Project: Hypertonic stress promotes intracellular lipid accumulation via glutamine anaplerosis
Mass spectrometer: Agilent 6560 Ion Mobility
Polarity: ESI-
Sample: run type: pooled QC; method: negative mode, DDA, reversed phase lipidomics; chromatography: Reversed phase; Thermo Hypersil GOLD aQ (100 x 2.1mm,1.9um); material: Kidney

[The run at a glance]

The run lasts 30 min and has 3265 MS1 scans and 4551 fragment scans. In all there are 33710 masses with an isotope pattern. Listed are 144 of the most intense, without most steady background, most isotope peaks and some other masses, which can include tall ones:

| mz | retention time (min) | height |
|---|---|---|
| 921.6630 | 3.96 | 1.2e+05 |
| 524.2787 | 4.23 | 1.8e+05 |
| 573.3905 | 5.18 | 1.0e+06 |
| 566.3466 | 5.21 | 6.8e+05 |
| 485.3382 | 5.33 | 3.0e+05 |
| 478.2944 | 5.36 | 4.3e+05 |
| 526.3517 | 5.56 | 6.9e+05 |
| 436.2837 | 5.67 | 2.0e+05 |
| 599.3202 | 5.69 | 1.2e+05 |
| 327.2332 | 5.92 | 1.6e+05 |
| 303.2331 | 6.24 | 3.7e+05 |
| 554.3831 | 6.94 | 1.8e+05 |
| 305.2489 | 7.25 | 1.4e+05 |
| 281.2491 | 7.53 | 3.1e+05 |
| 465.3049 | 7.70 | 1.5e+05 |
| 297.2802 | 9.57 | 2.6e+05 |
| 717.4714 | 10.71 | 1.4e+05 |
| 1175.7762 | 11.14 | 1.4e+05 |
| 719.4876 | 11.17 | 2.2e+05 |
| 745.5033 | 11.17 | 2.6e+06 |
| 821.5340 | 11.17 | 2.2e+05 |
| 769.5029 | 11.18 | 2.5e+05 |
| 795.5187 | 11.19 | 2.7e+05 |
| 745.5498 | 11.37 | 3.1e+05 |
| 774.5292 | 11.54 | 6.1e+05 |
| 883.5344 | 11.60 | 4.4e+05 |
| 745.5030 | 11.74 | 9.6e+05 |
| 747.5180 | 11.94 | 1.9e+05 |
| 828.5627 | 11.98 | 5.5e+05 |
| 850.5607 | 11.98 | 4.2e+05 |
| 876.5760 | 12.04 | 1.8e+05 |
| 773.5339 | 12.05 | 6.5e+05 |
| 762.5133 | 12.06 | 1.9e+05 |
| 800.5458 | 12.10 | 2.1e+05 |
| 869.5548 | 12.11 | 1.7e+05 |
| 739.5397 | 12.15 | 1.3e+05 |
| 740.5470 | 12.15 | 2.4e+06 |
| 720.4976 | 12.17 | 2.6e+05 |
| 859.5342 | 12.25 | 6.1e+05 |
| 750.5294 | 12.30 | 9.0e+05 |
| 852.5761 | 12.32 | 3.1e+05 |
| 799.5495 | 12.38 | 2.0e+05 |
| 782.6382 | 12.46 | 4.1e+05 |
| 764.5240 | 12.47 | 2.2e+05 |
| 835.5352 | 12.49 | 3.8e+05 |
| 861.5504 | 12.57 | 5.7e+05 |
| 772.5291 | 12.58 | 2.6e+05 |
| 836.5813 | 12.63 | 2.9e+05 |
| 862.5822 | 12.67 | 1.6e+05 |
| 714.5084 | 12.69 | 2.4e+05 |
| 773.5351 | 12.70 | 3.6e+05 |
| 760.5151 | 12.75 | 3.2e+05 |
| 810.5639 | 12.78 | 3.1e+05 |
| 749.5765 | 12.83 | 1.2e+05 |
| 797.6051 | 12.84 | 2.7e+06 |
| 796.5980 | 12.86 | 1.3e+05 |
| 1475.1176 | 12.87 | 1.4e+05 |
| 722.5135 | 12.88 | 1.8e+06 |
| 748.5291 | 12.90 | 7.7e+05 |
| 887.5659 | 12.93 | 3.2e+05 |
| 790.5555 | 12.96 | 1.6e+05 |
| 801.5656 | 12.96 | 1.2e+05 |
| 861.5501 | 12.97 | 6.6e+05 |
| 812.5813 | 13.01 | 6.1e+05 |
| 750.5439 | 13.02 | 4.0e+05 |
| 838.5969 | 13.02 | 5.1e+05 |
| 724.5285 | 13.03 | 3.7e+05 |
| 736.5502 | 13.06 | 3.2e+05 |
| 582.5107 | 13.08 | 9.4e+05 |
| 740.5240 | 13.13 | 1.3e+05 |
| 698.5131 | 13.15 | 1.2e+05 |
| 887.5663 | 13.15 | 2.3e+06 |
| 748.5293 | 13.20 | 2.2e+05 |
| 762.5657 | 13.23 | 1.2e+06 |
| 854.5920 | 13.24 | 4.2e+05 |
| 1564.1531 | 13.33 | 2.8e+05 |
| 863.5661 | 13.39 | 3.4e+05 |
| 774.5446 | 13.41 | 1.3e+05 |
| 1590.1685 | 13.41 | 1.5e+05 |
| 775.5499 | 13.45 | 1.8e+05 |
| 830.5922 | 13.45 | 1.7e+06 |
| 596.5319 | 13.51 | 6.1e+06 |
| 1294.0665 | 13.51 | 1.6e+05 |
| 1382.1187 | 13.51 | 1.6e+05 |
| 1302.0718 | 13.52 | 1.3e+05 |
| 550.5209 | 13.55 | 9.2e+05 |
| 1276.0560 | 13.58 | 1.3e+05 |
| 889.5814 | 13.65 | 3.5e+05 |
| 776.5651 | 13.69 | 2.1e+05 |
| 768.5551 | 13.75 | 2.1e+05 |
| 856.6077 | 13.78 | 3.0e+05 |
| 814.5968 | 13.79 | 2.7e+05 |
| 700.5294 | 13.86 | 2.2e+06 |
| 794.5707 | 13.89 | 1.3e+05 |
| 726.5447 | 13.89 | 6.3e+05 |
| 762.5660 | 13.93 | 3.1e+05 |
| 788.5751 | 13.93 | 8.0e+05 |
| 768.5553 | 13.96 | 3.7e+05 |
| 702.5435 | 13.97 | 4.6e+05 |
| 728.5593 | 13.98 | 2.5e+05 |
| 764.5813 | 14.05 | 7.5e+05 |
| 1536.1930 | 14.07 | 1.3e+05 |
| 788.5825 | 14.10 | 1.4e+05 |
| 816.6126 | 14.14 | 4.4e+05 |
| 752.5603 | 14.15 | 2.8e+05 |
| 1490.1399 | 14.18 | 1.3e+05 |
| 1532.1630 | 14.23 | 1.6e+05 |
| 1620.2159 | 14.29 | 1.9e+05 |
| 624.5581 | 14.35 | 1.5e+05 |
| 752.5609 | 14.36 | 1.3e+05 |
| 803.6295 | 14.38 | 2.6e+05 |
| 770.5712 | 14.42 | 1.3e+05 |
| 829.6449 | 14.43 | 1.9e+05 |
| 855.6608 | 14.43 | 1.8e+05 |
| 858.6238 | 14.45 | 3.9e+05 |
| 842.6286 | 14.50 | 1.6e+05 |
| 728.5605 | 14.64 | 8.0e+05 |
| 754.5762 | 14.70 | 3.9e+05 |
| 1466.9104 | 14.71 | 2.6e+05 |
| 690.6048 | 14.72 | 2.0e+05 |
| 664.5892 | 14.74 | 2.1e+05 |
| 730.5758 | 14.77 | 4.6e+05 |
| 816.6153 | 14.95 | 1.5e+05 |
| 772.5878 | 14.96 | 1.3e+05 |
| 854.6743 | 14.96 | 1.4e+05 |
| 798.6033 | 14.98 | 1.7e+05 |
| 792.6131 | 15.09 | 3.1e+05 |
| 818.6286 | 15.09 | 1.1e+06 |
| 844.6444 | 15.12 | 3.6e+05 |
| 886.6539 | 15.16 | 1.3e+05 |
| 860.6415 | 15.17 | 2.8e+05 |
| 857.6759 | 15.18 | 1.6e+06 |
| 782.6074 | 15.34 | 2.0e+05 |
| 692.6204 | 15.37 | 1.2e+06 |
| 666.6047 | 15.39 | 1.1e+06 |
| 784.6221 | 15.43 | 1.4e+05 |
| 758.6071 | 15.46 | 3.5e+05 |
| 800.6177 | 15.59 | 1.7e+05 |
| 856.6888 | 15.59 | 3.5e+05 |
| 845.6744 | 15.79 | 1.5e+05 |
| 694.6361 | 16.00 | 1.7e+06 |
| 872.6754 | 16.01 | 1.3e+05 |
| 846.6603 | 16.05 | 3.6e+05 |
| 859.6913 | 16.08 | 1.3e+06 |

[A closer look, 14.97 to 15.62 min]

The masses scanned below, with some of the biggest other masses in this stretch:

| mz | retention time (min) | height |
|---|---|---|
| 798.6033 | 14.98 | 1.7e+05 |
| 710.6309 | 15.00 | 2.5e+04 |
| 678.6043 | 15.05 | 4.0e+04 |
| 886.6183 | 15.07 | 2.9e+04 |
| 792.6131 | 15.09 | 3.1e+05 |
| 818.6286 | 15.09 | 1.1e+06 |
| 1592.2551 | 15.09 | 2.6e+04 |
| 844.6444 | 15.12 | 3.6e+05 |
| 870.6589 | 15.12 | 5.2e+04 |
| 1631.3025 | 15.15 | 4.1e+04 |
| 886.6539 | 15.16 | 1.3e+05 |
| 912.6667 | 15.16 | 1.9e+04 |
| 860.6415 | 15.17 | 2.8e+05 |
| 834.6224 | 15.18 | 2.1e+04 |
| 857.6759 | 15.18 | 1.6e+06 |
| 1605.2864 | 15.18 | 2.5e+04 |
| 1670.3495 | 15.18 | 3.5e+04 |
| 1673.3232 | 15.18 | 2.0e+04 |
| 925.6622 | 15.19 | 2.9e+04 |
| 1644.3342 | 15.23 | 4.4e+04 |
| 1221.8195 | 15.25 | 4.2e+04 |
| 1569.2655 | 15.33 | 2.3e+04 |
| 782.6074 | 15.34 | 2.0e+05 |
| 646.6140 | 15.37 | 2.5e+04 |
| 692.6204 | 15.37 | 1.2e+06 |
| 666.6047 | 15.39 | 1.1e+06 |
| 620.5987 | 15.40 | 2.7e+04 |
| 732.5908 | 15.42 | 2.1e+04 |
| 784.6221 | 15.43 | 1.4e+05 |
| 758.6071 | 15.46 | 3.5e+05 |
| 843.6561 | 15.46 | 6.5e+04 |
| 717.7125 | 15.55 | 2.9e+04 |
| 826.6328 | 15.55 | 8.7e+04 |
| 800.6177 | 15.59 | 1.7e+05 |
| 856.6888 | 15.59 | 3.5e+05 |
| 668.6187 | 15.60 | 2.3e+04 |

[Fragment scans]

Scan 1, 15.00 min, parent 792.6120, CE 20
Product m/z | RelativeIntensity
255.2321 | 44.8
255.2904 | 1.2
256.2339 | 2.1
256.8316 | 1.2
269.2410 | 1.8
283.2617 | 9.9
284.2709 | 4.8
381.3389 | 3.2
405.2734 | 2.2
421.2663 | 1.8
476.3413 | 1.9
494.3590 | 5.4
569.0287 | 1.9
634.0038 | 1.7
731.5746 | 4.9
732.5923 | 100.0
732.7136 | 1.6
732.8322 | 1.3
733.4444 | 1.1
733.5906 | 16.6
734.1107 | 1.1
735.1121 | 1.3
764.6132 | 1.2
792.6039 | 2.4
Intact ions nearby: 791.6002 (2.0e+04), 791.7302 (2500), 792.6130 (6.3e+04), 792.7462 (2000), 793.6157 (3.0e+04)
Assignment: Assigned ions: 494.3590 C25H53NO6P-, 255.2321 C16H31O2-. Composition C43H87NO9P-; not identified further.

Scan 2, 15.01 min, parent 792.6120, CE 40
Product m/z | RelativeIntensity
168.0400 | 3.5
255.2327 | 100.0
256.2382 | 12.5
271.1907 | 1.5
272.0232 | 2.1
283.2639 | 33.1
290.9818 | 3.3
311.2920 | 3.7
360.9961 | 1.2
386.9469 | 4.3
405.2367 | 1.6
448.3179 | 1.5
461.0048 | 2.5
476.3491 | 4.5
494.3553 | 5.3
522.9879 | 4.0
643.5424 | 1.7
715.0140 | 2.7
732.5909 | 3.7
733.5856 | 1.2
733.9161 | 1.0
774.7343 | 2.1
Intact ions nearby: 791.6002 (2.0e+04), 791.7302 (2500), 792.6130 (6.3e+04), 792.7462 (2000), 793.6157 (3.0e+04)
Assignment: Assigned product ions: 283.2639 C18H35O2-, 255.2327 C16H31O2-. Tentatively the lipid PC O-34:0 (C42H86NO7P, [M+HCOO]-).

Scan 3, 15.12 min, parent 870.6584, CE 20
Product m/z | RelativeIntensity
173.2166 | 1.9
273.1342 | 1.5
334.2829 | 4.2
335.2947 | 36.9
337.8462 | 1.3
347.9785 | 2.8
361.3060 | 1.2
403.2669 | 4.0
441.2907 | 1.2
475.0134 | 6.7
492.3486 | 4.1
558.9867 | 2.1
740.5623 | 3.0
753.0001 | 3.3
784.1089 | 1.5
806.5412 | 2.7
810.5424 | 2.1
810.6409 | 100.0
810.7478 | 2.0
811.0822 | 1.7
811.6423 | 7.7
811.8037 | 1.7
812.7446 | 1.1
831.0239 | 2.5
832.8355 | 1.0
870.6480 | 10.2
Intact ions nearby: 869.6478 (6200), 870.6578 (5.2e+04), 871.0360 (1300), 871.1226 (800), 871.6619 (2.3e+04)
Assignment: Tentative composition C49H93NO9P-.

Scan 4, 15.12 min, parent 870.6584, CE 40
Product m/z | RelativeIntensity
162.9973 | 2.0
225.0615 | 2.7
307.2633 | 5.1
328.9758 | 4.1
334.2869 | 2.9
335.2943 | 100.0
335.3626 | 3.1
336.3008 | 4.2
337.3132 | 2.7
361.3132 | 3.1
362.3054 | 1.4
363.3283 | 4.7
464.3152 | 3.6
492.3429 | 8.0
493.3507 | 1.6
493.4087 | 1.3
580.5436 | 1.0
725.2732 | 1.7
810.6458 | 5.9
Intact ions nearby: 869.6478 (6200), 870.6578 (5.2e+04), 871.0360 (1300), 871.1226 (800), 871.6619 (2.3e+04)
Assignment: Tentatively the lipid PC O-40:3 (C48H92NO7P, [M+HCOO]-).

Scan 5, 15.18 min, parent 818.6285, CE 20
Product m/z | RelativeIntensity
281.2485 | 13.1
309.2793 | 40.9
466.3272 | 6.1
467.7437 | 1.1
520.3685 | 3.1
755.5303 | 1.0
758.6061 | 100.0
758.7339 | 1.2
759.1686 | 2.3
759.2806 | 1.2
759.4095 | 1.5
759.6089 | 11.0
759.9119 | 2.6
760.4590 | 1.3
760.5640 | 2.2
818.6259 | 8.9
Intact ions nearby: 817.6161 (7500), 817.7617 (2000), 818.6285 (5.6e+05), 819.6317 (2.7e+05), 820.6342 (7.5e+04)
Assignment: Fragment formulas: 758.6061 C43H85NO7P-, 466.3272 C23H49NO6P-, 309.2793 C20H37O2-, 281.2485 C18H33O2-. Tentatively the lipid PC O-36:1 (C44H88NO7P, [M+HCOO]-).

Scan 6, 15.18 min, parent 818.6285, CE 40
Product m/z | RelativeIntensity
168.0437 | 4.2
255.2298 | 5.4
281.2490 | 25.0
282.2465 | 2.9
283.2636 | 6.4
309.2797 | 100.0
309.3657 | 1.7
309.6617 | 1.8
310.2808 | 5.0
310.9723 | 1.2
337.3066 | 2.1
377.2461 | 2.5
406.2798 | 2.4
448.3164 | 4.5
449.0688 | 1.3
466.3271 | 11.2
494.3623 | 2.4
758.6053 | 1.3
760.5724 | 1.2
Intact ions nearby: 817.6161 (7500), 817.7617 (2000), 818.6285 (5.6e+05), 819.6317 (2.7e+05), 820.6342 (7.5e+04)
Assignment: Assigned product ions: 309.2797 C20H37O2-, 283.2636 C18H35O2-. Likely formula C44H88NO7P ([M+HCOO]-, ion C45H89NO9P-). Likely class: Glycerophospholipids.

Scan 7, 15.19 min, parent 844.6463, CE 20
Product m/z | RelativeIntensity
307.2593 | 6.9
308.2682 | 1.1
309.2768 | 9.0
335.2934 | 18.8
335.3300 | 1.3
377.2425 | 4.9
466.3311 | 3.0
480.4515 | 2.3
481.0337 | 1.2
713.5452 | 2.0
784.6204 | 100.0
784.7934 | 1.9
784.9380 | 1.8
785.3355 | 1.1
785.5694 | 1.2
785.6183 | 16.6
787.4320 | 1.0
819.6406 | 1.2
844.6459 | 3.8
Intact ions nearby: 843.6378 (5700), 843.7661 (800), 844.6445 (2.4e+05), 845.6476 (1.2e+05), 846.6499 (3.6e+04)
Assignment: Fragments: 784.6204 C45H87NO7P-, 335.2934 C22H39O2-. Tentatively the lipid PC O-38:2 (C46H90NO7P, [M+HCOO]-).

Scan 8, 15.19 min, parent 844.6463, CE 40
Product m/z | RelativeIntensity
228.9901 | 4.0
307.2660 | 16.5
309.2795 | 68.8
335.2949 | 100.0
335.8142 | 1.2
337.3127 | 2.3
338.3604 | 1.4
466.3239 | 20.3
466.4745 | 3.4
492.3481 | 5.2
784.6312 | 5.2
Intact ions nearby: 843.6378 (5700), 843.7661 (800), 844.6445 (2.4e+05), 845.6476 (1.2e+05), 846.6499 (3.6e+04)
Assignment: Tentatively the lipid PC O-38:2 (C46H90NO7P, [M+HCOO]-). A better scan would help confirm this.

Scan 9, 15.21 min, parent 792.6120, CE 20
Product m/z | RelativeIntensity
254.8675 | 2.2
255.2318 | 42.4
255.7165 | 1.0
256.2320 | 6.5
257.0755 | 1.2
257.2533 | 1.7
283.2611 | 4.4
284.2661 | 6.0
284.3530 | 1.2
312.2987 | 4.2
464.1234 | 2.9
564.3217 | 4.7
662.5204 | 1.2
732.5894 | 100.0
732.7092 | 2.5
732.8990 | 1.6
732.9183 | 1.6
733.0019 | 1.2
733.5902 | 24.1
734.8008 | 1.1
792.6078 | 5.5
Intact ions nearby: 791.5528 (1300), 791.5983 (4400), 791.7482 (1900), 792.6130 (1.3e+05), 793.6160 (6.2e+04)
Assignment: Tentatively the lipid PC O-34:0 (C42H86NO7P, [M+HCOO]-). A better scan would help confirm this.

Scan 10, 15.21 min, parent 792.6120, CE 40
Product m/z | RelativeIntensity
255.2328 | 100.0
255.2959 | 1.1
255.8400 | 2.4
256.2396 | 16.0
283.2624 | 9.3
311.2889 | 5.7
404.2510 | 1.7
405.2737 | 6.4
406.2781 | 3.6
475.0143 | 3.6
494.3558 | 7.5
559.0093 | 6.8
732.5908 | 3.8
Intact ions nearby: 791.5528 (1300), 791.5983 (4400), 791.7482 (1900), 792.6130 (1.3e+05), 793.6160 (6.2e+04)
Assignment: Peaks explained: 283.2624 C18H35O2-, 255.2328 C16H31O2-. Tentatively the lipid PC O-34:0 (C42H86NO7P, [M+HCOO]-).

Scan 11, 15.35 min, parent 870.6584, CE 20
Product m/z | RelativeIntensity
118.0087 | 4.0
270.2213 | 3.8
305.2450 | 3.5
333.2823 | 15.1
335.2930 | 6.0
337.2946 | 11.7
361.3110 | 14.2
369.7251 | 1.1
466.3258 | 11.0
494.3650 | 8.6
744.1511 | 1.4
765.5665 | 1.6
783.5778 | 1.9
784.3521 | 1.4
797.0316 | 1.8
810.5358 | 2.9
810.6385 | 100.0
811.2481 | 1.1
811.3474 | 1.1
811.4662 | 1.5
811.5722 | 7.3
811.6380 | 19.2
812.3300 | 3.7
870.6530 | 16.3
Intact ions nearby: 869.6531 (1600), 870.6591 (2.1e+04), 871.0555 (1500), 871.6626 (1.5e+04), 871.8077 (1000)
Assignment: Tentatively the lipid PC O-40:3 (C48H92NO7P, [M+HCOO]-). A better scan would help confirm this.

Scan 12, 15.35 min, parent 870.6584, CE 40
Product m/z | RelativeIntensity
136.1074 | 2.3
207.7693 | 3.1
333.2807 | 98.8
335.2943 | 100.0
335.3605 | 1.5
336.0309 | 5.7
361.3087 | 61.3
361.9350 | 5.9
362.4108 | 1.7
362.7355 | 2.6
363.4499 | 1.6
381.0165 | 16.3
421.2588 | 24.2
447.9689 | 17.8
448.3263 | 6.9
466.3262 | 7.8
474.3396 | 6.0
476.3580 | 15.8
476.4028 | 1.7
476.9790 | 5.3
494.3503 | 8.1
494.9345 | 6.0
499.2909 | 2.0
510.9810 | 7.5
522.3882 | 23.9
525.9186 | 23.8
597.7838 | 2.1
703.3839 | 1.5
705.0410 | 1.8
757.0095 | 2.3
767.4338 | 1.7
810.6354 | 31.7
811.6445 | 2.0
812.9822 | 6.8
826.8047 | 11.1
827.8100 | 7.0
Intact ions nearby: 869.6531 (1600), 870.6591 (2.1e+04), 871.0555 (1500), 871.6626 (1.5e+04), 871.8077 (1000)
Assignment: Fragment formulas: 810.6354 C47H89NO7P-, 421.2588 C24H37O6-, 335.2943 C22H39O2-. Probably PC O-40:3, C48H92NO7P, as [M+HCOO]-.

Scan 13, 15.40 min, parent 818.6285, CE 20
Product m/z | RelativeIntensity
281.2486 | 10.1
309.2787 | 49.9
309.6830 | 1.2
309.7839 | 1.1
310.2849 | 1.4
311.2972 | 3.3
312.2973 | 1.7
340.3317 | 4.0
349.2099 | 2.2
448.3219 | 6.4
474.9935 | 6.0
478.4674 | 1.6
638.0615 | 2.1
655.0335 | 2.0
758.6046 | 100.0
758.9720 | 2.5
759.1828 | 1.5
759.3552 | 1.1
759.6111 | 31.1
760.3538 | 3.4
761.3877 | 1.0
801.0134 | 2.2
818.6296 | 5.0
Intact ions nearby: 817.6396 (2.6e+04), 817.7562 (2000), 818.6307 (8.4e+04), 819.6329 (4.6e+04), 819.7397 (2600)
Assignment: Peaks explained: 758.6046 C43H85NO7P-, 309.2787 C20H37O2-, 281.2486 C18H33O2-. Tentatively the lipid PC O-36:1 (C44H88NO7P, [M+HCOO]-).

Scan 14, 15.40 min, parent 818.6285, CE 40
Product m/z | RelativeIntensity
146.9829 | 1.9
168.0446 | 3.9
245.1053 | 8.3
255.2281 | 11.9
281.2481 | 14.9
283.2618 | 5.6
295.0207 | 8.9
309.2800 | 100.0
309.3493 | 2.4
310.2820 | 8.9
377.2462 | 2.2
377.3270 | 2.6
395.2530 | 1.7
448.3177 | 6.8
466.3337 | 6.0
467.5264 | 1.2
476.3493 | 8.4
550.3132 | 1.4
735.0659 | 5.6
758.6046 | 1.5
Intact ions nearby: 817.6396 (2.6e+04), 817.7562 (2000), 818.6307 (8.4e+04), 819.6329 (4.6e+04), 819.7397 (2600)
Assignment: Assigned ions: 476.3493 C25H51NO5P-, 309.2800 C20H37O2-, 295.0207 C9H12O9P-, 281.2481 C18H33O2-. Likely formula C44H88NO7P ([M+HCOO]-, ion C45H89NO9P-). Likely class: Glycerophospholipids.

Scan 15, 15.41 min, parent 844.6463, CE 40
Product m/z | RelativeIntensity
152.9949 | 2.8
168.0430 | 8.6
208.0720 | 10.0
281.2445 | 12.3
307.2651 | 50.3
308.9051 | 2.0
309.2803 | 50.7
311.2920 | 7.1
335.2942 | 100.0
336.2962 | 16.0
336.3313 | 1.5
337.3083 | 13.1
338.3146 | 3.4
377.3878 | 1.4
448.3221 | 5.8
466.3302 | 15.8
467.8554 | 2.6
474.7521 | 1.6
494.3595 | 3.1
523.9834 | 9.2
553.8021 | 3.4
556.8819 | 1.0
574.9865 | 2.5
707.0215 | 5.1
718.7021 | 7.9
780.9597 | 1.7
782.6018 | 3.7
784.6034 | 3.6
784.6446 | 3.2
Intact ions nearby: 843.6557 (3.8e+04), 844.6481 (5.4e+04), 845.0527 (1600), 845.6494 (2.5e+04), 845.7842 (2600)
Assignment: Fragments: 466.3302 C23H49NO6P-, 448.3221 C30H42NO2-, 335.2942 C22H39O2-, 168.0430 C4H11NO4P-. Tentative composition C47H91NO9P-.

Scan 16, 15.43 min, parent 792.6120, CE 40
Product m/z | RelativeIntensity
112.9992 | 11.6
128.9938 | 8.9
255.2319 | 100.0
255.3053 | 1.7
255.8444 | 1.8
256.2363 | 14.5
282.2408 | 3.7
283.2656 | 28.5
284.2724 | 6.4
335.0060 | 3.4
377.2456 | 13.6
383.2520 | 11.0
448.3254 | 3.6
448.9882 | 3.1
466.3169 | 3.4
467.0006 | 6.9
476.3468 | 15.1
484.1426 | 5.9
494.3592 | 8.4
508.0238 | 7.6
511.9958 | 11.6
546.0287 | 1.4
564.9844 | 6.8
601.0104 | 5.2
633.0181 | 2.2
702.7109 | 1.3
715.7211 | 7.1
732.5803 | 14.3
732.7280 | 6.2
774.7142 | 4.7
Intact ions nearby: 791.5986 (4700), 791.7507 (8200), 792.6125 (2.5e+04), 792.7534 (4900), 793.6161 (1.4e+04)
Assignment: Tentative composition C43H87NO9P-. Likely class: Glycerophospholipids.

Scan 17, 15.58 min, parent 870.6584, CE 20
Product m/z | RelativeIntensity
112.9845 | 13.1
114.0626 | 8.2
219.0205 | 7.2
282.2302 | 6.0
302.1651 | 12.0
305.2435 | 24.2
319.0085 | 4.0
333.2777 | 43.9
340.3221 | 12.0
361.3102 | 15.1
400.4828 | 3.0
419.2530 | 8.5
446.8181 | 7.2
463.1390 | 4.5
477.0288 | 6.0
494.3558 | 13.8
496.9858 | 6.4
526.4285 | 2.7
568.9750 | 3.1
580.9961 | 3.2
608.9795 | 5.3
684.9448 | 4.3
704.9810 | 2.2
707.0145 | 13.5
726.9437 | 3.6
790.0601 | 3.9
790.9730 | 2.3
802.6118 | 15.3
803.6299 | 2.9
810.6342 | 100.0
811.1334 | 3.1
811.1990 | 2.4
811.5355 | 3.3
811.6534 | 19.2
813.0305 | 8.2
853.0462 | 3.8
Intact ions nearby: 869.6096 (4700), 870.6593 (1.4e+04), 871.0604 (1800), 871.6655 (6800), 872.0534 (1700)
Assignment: Assigned ions: 810.6342 C47H89NO7P-, 333.2777 C22H37O2-. Tentative composition C49H93NO9P-.

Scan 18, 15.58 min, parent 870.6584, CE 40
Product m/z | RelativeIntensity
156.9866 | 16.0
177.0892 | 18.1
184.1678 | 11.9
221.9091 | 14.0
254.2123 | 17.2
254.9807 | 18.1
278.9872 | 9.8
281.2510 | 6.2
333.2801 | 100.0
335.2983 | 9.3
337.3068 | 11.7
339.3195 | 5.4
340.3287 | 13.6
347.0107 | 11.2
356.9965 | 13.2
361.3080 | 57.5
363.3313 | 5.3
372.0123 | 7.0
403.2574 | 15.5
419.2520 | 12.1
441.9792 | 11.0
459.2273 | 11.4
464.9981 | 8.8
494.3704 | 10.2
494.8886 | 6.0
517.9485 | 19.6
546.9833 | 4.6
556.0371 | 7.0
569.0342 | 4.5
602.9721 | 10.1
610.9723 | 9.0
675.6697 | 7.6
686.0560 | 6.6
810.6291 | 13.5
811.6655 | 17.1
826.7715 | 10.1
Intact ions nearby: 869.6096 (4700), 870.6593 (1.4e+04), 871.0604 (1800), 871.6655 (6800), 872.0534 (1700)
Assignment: Fragments: 333.2801 C22H37O2-, 254.2123 C15H28NO2-. Tentatively the lipid PC O-40:3 (C48H92NO7P, [M+HCOO]-).

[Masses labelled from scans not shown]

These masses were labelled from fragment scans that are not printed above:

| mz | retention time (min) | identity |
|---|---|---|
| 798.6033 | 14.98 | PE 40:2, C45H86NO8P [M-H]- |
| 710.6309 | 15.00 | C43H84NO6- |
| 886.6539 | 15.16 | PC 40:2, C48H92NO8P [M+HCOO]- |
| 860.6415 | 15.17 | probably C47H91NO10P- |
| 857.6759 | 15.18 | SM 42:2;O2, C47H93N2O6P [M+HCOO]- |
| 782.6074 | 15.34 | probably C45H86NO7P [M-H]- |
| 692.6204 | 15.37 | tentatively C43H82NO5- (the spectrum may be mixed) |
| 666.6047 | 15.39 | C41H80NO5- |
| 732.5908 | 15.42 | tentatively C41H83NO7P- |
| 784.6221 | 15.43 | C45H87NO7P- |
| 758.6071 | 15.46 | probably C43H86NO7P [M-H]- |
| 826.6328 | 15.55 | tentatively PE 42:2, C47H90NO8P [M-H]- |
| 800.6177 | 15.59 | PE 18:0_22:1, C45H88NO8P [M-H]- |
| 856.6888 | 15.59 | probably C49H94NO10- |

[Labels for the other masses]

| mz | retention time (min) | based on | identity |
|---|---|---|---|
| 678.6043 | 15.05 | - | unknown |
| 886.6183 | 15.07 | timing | probably [M+HCOO+HCOONa]- of the molecule that gives 818.6286 (tentatively PC O-36:1) |
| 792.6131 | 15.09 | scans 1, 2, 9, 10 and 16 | tentatively PC O-34:0, C42H86NO7P [M+HCOO]- |
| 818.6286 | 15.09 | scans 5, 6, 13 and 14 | tentatively PC O-36:1, C44H88NO7P [M+HCOO]- |
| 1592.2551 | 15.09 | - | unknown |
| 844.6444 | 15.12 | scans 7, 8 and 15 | tentatively PC O-38:2, C46H90NO7P [M+HCOO]- |
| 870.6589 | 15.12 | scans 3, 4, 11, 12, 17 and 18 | likely PC O-40:3, C48H92NO7P [M+HCOO]- |
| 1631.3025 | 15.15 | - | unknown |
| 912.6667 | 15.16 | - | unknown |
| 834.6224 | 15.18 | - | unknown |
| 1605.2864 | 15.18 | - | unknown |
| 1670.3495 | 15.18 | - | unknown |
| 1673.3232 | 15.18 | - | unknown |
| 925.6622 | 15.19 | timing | probably [M+HCOO+HCOONa]- of the molecule that gives 857.6759 (SM 42:2;O2) |
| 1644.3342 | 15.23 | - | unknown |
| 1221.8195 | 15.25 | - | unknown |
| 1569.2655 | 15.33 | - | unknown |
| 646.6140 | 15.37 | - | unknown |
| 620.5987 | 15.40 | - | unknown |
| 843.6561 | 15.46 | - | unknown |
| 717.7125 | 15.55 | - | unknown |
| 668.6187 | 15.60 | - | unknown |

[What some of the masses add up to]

- At 15.09 min, 2 masses probably come from one molecule, tentatively PC O-36:1 (C44H88NO7P): 818.6286 [M+HCOO]- and 886.6183 [M+HCOO+HCOONa]-.
- At 15.18 min, 2 masses probably come from one molecule, SM 42:2;O2 (C47H93N2O6P): 857.6759 [M+HCOO]- and 925.6622 [M+HCOO+HCOONa]-.